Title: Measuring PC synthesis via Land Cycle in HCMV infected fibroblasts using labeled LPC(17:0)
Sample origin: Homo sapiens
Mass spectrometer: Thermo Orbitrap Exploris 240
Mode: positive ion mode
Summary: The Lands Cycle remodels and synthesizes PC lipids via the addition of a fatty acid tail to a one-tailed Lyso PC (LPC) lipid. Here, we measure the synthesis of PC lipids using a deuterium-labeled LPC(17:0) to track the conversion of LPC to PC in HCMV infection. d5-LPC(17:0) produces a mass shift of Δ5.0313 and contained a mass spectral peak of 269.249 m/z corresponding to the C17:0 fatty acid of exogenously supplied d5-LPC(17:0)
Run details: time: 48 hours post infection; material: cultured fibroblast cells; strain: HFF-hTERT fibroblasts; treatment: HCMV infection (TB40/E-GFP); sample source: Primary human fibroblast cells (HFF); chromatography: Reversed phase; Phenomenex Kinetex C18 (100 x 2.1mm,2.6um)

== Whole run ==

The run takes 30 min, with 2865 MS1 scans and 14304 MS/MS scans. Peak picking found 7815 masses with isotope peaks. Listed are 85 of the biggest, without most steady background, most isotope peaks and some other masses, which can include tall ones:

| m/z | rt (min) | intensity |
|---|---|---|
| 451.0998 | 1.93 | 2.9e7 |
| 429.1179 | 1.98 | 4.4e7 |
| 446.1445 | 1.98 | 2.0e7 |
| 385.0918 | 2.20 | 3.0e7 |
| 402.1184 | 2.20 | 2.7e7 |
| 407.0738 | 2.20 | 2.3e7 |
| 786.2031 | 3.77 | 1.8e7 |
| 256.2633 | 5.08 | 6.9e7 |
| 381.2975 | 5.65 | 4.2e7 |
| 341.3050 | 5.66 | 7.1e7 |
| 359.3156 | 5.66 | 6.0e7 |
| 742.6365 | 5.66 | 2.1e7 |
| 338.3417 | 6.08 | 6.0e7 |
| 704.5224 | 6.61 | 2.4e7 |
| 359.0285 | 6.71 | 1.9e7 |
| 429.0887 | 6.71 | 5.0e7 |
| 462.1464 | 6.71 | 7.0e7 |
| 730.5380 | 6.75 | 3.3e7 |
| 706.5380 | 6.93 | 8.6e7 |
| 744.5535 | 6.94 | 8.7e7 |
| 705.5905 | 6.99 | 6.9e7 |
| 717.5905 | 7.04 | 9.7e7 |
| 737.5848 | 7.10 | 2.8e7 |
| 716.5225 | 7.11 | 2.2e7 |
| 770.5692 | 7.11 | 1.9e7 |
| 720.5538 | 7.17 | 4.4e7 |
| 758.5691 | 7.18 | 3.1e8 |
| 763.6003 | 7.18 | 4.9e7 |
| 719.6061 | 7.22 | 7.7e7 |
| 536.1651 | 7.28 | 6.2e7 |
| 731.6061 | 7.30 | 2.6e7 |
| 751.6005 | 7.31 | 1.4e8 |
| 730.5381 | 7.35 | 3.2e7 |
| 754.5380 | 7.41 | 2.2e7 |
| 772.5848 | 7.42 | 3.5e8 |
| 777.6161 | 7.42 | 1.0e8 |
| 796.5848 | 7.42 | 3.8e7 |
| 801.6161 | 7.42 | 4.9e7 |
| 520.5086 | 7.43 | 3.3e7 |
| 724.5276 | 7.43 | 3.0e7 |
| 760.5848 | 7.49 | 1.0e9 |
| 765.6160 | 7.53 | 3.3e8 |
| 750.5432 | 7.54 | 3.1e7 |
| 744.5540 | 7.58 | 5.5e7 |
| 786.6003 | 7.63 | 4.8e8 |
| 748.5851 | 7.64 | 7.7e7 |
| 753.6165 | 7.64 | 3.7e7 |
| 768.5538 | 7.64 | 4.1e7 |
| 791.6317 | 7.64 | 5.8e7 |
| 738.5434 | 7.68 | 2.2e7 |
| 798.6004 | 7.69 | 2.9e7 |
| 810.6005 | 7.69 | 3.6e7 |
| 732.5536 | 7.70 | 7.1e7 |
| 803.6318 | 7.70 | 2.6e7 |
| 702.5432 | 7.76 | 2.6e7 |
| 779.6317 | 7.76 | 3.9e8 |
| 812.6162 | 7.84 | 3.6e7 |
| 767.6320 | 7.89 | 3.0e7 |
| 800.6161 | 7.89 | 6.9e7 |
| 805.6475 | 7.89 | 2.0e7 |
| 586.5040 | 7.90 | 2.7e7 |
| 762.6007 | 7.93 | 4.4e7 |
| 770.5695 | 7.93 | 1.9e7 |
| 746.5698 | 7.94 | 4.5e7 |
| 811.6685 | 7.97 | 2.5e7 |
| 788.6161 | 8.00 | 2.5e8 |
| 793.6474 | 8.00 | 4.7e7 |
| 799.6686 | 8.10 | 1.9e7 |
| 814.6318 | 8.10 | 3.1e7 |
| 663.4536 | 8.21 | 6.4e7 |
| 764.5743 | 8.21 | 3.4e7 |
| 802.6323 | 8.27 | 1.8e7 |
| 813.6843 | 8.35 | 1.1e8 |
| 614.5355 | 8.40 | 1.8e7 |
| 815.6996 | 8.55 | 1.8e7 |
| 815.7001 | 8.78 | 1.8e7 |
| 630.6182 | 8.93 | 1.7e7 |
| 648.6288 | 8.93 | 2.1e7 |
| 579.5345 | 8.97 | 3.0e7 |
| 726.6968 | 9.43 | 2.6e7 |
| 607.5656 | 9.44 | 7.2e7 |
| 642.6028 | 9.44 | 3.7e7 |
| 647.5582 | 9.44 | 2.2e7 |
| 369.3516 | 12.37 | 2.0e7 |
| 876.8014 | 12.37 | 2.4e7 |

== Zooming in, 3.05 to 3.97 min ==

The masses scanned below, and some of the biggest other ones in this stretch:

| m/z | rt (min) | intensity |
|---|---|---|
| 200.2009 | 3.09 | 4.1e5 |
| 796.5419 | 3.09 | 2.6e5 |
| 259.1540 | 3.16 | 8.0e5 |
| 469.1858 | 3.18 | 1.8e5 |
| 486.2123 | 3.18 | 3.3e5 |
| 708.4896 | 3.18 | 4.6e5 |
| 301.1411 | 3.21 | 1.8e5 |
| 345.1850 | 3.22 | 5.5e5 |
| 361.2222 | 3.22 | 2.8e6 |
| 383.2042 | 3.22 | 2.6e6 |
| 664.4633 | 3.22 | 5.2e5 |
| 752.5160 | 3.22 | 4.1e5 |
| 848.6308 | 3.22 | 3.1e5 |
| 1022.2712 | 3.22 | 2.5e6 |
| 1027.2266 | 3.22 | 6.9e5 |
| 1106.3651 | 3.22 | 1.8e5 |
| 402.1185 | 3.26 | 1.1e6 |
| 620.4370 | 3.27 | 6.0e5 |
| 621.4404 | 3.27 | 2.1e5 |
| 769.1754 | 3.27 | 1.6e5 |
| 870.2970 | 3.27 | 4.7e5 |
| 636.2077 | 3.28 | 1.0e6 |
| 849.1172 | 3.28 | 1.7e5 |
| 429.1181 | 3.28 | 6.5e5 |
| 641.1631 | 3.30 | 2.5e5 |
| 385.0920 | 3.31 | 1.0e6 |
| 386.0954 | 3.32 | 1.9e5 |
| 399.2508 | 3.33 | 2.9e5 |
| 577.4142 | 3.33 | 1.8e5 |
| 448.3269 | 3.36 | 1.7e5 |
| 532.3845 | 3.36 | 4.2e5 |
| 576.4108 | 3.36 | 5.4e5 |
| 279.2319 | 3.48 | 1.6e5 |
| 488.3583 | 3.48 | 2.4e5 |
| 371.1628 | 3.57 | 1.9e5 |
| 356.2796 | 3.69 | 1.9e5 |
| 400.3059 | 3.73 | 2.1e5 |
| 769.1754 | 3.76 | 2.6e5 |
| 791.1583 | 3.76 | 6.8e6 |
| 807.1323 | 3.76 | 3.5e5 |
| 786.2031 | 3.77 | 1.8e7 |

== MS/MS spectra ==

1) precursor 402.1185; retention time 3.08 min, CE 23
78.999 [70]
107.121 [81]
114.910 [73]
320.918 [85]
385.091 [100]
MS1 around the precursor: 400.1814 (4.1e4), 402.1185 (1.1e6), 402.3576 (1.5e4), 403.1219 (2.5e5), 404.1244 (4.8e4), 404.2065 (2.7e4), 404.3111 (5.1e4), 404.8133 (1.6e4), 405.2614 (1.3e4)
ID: Best ion formula, uncertain: C20H20NO8+. Another ion of the same compound would help confirm this. Some main peaks are unassigned, so the spectrum may be mixed.

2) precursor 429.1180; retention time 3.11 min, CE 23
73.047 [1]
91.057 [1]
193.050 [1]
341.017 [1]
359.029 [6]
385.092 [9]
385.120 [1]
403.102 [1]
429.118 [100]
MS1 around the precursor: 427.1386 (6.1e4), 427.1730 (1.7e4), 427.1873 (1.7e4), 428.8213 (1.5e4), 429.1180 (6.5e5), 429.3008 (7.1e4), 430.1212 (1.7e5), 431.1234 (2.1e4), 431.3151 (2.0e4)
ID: Reads as siloxane background ion. Estimated probability 0.95.

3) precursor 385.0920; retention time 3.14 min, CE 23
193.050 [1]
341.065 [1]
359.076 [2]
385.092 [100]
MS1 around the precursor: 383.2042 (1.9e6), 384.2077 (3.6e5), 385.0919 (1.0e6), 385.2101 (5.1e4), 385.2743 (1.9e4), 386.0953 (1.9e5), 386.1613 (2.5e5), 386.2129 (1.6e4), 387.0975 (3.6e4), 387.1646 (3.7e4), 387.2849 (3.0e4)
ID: Tentatively O=C1OCCOC(=O)c2ccc(cc2)C(=O)OCCOC(=O)c2ccc1cc2 (C20H16O8, [M+H]+). Estimated probability 0.63.
Ranked candidates for C20H16O8 [M+H]+: O=C1OCCOC(=O)c2ccc(cc2)C(=O)OCCOC(=O)c2ccc1cc2, p=0.63 | O=C1OCCOC(=O)c2cccc(c2)C(=O)OCCOC(=O)c2cccc1c2, p=0.05 | not listed, p=0.32
Assigned peaks: 385.092 C20H17O8+ precursor | 359.076 C18H15O8+ (loss of C2H2) | 341.065 C18H13O7+ (loss of C2H4O) | 193.050 C10H9O4+ (loss of C10H8O4)

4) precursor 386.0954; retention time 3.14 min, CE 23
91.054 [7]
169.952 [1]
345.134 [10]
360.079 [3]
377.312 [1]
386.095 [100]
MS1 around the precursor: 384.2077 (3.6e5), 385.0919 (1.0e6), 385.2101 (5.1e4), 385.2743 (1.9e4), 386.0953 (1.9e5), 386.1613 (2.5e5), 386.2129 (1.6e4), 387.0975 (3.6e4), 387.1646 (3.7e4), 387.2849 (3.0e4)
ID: Best ion formula, uncertain: C20H17O8+. What was isolated is the M+1 isotope of that ion. The spectrum may be mixed.

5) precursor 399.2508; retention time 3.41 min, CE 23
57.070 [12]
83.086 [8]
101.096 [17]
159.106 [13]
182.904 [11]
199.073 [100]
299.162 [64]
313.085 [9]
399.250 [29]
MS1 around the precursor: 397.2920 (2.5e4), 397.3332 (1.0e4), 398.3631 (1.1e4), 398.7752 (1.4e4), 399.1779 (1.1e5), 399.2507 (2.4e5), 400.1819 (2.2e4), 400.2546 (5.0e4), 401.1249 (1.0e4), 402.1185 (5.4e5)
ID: Neutral formula C18H39O7P ([M+H]+); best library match Tri(butoxyethyl)phosphate, SMILES C(C)CCOCCOP(=O)(OCCOCCCC)OCCOCCCC.
Assigned peaks: 399.250 C18H40O7P+ precursor | 299.162 C12H28O6P+ (piece *OP(=O)(OCCOCCCC)OCCOCCCC) | 199.073 C6H16O5P+ | 101.096 C6H13O+ (piece *CCOCCCC) | 83.086 C6H11+ | 57.070 C4H9+ (piece *CCCC)

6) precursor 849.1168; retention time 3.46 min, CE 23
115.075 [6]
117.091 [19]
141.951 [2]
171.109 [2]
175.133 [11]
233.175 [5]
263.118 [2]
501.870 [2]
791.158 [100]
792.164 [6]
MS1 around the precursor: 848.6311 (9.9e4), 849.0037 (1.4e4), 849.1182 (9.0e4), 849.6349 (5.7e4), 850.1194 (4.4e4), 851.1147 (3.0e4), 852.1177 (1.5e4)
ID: No confident match or formula. The spectrum may be mixed.

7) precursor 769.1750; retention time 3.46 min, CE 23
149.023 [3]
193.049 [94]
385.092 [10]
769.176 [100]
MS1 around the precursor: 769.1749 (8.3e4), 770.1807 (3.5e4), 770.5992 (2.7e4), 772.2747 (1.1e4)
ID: Best ion formula, uncertain: C40H33O16+. Another ion of the same compound would help confirm this. Estimated probability 0.54.
Assigned peaks: 769.176 C40H33O16+ precursor | 385.092 C20H17O8+ | 193.049 C10H9O4+

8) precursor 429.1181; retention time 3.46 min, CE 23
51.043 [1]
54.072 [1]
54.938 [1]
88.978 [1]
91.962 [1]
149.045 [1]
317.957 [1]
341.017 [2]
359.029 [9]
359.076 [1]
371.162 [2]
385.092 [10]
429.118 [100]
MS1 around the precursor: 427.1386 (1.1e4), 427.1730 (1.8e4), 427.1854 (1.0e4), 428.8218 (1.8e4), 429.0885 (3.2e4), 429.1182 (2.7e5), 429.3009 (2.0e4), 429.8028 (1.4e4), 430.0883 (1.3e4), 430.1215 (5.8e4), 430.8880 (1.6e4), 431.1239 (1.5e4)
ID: Reads as siloxane background ion. Estimated probability 0.95.

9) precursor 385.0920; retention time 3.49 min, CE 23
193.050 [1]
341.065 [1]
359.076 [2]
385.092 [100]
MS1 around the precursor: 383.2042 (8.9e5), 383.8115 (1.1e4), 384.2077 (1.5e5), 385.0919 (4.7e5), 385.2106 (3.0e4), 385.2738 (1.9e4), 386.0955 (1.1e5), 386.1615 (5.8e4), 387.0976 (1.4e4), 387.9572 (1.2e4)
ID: Tentatively O=C1OCCOC(=O)c2ccc(cc2)C(=O)OCCOC(=O)c2ccc1cc2 (C20H16O8, [M+H]+). Estimated probability 0.63.
Ranked candidates for C20H16O8 [M+H]+: O=C1OCCOC(=O)c2ccc(cc2)C(=O)OCCOC(=O)c2ccc1cc2, p=0.63 | O=C1OCCOC(=O)c2cccc(c2)C(=O)OCCOC(=O)c2cccc1c2, p=0.05 | not listed, p=0.32
Assigned peaks: 385.092 C20H17O8+ precursor | 359.076 C18H15O8+ (loss of C2H2) | 341.065 C18H13O7+ (loss of C2H4O) | 193.050 C10H9O4+ (loss of C10H8O4)

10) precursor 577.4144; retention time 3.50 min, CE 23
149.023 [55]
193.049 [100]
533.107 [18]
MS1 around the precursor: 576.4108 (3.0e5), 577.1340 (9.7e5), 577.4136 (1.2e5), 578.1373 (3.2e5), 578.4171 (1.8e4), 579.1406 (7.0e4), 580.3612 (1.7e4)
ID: Tentatively Anapoe-X-114, CC(C)(C)CC(C)(C)c1ccc(OCCOCCOCCOCCOCCOCCOCCOCCO)cc1 (C30H54O9, [M+NH4]+). What was isolated is the M+1 isotope of that ion. Estimated probability 0.69. The spectrum may be mixed.

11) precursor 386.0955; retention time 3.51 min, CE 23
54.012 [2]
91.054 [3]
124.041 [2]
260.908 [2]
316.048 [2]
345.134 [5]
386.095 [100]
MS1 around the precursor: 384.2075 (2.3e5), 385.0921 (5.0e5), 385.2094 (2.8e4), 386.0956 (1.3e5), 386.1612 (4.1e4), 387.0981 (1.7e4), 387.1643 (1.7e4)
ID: Best ion formula, uncertain: C20H17O8+. What was isolated is the M+1 isotope of that ion.

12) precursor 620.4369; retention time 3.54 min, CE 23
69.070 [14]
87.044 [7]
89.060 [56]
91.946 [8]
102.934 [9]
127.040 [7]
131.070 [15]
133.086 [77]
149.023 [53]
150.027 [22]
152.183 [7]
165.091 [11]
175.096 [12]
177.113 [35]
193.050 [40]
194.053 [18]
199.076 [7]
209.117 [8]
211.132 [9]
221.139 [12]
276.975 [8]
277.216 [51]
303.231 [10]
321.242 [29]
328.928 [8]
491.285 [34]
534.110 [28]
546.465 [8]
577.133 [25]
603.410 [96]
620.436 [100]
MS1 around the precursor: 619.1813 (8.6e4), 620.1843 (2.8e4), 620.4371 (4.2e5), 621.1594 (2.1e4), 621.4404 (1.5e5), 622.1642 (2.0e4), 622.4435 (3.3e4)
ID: Tentatively Igepal CA, CC(C)(C)CC(C)(C)c1ccc(OCCOCCOCCOCCOCCOCCOCCOCCOCCO)cc1 (C32H58O10, [M+NH4]+). Estimated probability 0.61.
Ranked candidates for C32H58O10 [M+NH4]+: Igepal CA, CC(C)(C)CC(C)(C)c1ccc(OCCOCCOCCOCCOCCOCCOCCOCCOCCO)cc1, p=0.61 | CCCCCCCCc1ccc(OCCOCCOCCOCCOCCOCCOCCOCCOCCO)cc1, p=0.06 | not listed, p=0.33
Assigned peaks: 620.436 C32H62NO10+ precursor | 603.410 C32H59O10+ (loss of NH3) | 491.285 C24H43O10+ (loss of C8H19N) | 321.242 C20H33O3+ | 303.231 C20H31O2+ | 277.216 C18H29O2+ | 211.132 C12H19O3+ | 209.117 C12H17O3+ | 199.076 C13H11O2+ | 193.050 C10H9O4+ | 177.113 C8H17O4+ | 175.096 C8H15O4+ | 165.091 C10H13O2+ | 149.023 C8H5O3+ | 133.086 C6H13O3+ | 131.070 C6H11O3+ | 127.040 C6H7O3+ | 89.060 C4H9O2+ | 87.044 C4H7O2+ | 69.070 C5H9+

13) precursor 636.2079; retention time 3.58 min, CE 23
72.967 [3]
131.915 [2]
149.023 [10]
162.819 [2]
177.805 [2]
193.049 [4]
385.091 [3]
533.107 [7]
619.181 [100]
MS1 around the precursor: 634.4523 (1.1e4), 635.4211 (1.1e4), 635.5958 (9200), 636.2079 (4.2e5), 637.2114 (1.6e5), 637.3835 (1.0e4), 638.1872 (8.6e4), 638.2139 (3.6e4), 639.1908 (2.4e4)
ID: Best ion formula, uncertain: C33H34NO12+. Estimated probability 0.66.
Assigned peaks: 619.181 C33H31O12+ (loss of NH3) | 533.107 C28H21O11+ (loss of C5H13NO) | 193.049 C10H9O4+ | 149.023 C8H5O3+

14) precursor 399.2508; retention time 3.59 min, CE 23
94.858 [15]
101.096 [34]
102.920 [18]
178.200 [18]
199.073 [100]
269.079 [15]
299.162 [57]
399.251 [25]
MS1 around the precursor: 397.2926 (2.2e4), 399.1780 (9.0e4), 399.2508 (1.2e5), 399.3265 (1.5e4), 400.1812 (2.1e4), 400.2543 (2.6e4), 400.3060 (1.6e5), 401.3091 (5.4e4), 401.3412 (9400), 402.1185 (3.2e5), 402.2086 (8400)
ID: [M+H]+ of C18H39O7P: Tri(butoxyethyl)phosphate, CCCCOCCOP(=O)(OCCOCCCC)OCCOCCCC. Estimated probability 0.91.
Ranked candidates for C18H39O7P [M+H]+: Tri(butoxyethyl)phosphate, CCCCOCCOP(=O)(OCCOCCCC)OCCOCCCC, p=0.91 | not listed, p=0.09
Assigned peaks: 399.251 C18H40O7P+ precursor | 299.162 C12H28O6P+ (piece *OP(=O)(OCCOCCCC)OCCOCCCC) | 199.073 C6H16O5P+ | 101.096 C6H13O+ (piece *CCOCCCC)

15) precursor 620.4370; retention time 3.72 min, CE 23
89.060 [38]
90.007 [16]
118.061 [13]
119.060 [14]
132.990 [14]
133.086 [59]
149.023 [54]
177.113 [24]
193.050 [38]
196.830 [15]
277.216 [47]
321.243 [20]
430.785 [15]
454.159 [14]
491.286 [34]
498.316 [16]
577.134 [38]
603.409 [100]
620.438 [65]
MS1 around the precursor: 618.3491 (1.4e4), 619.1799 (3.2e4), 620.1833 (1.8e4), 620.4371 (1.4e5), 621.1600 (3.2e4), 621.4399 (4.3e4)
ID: C32H62NO10+; most likely C32H58O10 as [M+NH4]+. No structure assigned. Estimated probability 0.94.
Ranked candidates for C32H58O10 [M+NH4]+: Igepal CA, CC(C)(C)CC(C)(C)c1ccc(OCCOCCOCCOCCOCCOCCOCCOCCOCCO)cc1, p=0.49 | CCCCCCCCc1ccc(OCCOCCOCCOCCOCCOCCOCCOCCOCCO)cc1, p=0.13 | not listed, p=0.38
Assigned peaks: 620.438 C32H62NO10+ precursor | 603.409 C32H59O10+ (loss of NH3) | 491.286 C24H43O10+ (loss of C8H19N) | 321.243 C20H33O3+ | 277.216 C18H29O2+ | 193.050 C10H9O4+ | 177.113 C8H17O4+ | 149.023 C8H5O3+ | 133.086 C6H13O3+ | 89.060 C4H9O2+

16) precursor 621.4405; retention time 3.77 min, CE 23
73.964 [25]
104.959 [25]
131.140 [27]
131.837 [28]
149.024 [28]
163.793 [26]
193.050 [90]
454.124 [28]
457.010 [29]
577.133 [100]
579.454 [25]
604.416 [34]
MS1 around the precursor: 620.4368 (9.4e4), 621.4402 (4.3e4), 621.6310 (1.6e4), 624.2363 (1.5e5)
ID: The ion is C32H62NO10+. What was isolated is the M+1 isotope of that ion.

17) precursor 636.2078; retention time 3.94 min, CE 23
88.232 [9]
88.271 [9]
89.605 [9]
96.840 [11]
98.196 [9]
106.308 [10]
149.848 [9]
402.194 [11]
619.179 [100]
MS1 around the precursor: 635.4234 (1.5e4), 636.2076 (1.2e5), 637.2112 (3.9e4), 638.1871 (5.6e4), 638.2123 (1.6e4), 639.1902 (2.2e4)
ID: Best ion formula, uncertain: C33H34NO12+. A better scan would help confirm this. Estimated probability 0.87.
Assigned peaks: 619.179 C33H31O12+ (loss of NH3)

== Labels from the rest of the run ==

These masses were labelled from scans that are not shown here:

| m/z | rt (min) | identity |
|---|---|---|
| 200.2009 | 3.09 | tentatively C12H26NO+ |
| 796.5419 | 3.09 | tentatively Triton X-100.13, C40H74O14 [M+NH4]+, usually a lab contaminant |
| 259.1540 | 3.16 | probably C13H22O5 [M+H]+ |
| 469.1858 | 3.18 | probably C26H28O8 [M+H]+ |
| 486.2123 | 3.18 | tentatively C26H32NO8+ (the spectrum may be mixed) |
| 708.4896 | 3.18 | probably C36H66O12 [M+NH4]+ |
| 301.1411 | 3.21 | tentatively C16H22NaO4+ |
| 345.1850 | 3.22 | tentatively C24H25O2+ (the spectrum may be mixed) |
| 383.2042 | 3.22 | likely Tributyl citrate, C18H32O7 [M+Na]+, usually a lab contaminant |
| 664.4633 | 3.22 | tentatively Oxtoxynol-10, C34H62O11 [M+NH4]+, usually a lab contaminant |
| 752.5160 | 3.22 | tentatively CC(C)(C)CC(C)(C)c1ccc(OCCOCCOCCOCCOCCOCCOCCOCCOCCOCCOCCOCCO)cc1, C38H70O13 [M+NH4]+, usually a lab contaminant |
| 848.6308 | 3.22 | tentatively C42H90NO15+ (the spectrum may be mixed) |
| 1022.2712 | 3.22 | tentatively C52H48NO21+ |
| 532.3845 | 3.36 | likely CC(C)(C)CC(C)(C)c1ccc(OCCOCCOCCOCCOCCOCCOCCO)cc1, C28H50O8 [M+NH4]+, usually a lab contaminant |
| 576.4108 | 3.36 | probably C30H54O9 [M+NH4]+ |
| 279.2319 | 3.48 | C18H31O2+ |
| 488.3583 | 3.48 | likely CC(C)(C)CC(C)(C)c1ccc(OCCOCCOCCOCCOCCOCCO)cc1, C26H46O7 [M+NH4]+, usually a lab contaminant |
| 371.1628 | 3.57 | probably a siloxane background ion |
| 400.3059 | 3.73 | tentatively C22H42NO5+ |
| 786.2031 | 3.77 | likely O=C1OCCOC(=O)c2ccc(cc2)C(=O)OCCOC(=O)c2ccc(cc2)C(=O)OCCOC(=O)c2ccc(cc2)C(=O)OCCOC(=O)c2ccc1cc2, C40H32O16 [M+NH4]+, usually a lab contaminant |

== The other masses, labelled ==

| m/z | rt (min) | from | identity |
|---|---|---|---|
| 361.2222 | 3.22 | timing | probably [M+H]+ of the molecule that gives 383.2042 (likely Tributyl citrate), usually a lab contaminant |
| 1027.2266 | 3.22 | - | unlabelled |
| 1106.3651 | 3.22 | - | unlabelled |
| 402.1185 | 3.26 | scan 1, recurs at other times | tentatively C20H20NO8+ (the spectrum may be mixed) (perhaps background, or a peak's tail) |
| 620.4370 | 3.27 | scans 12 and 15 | tentatively Igepal CA, C32H58O10 [M+NH4]+, usually a lab contaminant |
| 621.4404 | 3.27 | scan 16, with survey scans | probably an isotope peak of 620.4370 |
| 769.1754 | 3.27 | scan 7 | tentatively C40H33O16+ |
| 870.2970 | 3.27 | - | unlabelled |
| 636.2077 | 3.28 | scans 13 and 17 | tentatively C33H34NO12+ |
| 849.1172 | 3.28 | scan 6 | unlabelled |
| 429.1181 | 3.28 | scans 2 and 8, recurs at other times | probably a siloxane background ion (perhaps background, or a peak's tail) |
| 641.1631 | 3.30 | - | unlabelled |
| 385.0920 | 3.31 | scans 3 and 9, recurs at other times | tentatively O=C1OCCOC(=O)c2ccc(cc2)C(=O)OCCOC(=O)c2ccc1cc2, C20H16O8 [M+H]+, usually a lab contaminant (perhaps background, or a peak's tail) |
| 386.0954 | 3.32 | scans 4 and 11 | perhaps an isotope peak of C20H17O8+ |
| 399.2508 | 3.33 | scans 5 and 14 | putatively Tri(butoxyethyl)phosphate, C18H39O7P [M+H]+, usually a lab contaminant |
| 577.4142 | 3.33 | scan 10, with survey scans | probably an isotope peak of 576.4108 |
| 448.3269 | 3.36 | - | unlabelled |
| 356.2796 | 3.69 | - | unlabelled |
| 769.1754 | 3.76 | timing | probably [M+H]+ of the molecule that gives 786.2031 (C40H32O16), usually a lab contaminant |
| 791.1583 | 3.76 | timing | probably [M+Na]+ of the molecule that gives 786.2031 (C40H32O16), usually a lab contaminant |
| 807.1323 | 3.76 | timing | probably [M+K]+ of the molecule that gives 786.2031 (C40H32O16), usually a lab contaminant |

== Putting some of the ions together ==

- At 3.22 min, 2 masses probably come from one molecule, likely Tributyl citrate (C18H32O7), usually a lab contaminant: 383.2042 [M+Na]+ and 361.2222 [M+H]+.
- At 3.77 min, 4 masses probably come from one molecule, likely O=C1OCCOC(=O)c2ccc(cc2)C(=O)OCCOC(=O)c2ccc(cc2)C(=O)OCCOC(=O)c2ccc(cc2)C(=O)OCCOC(=O)c2ccc1cc2 (C40H32O16), usually a lab contaminant: 786.2031 [M+NH4]+, 769.1754 [M+H]+, 791.1583 [M+Na]+ and 807.1323 [M+K]+.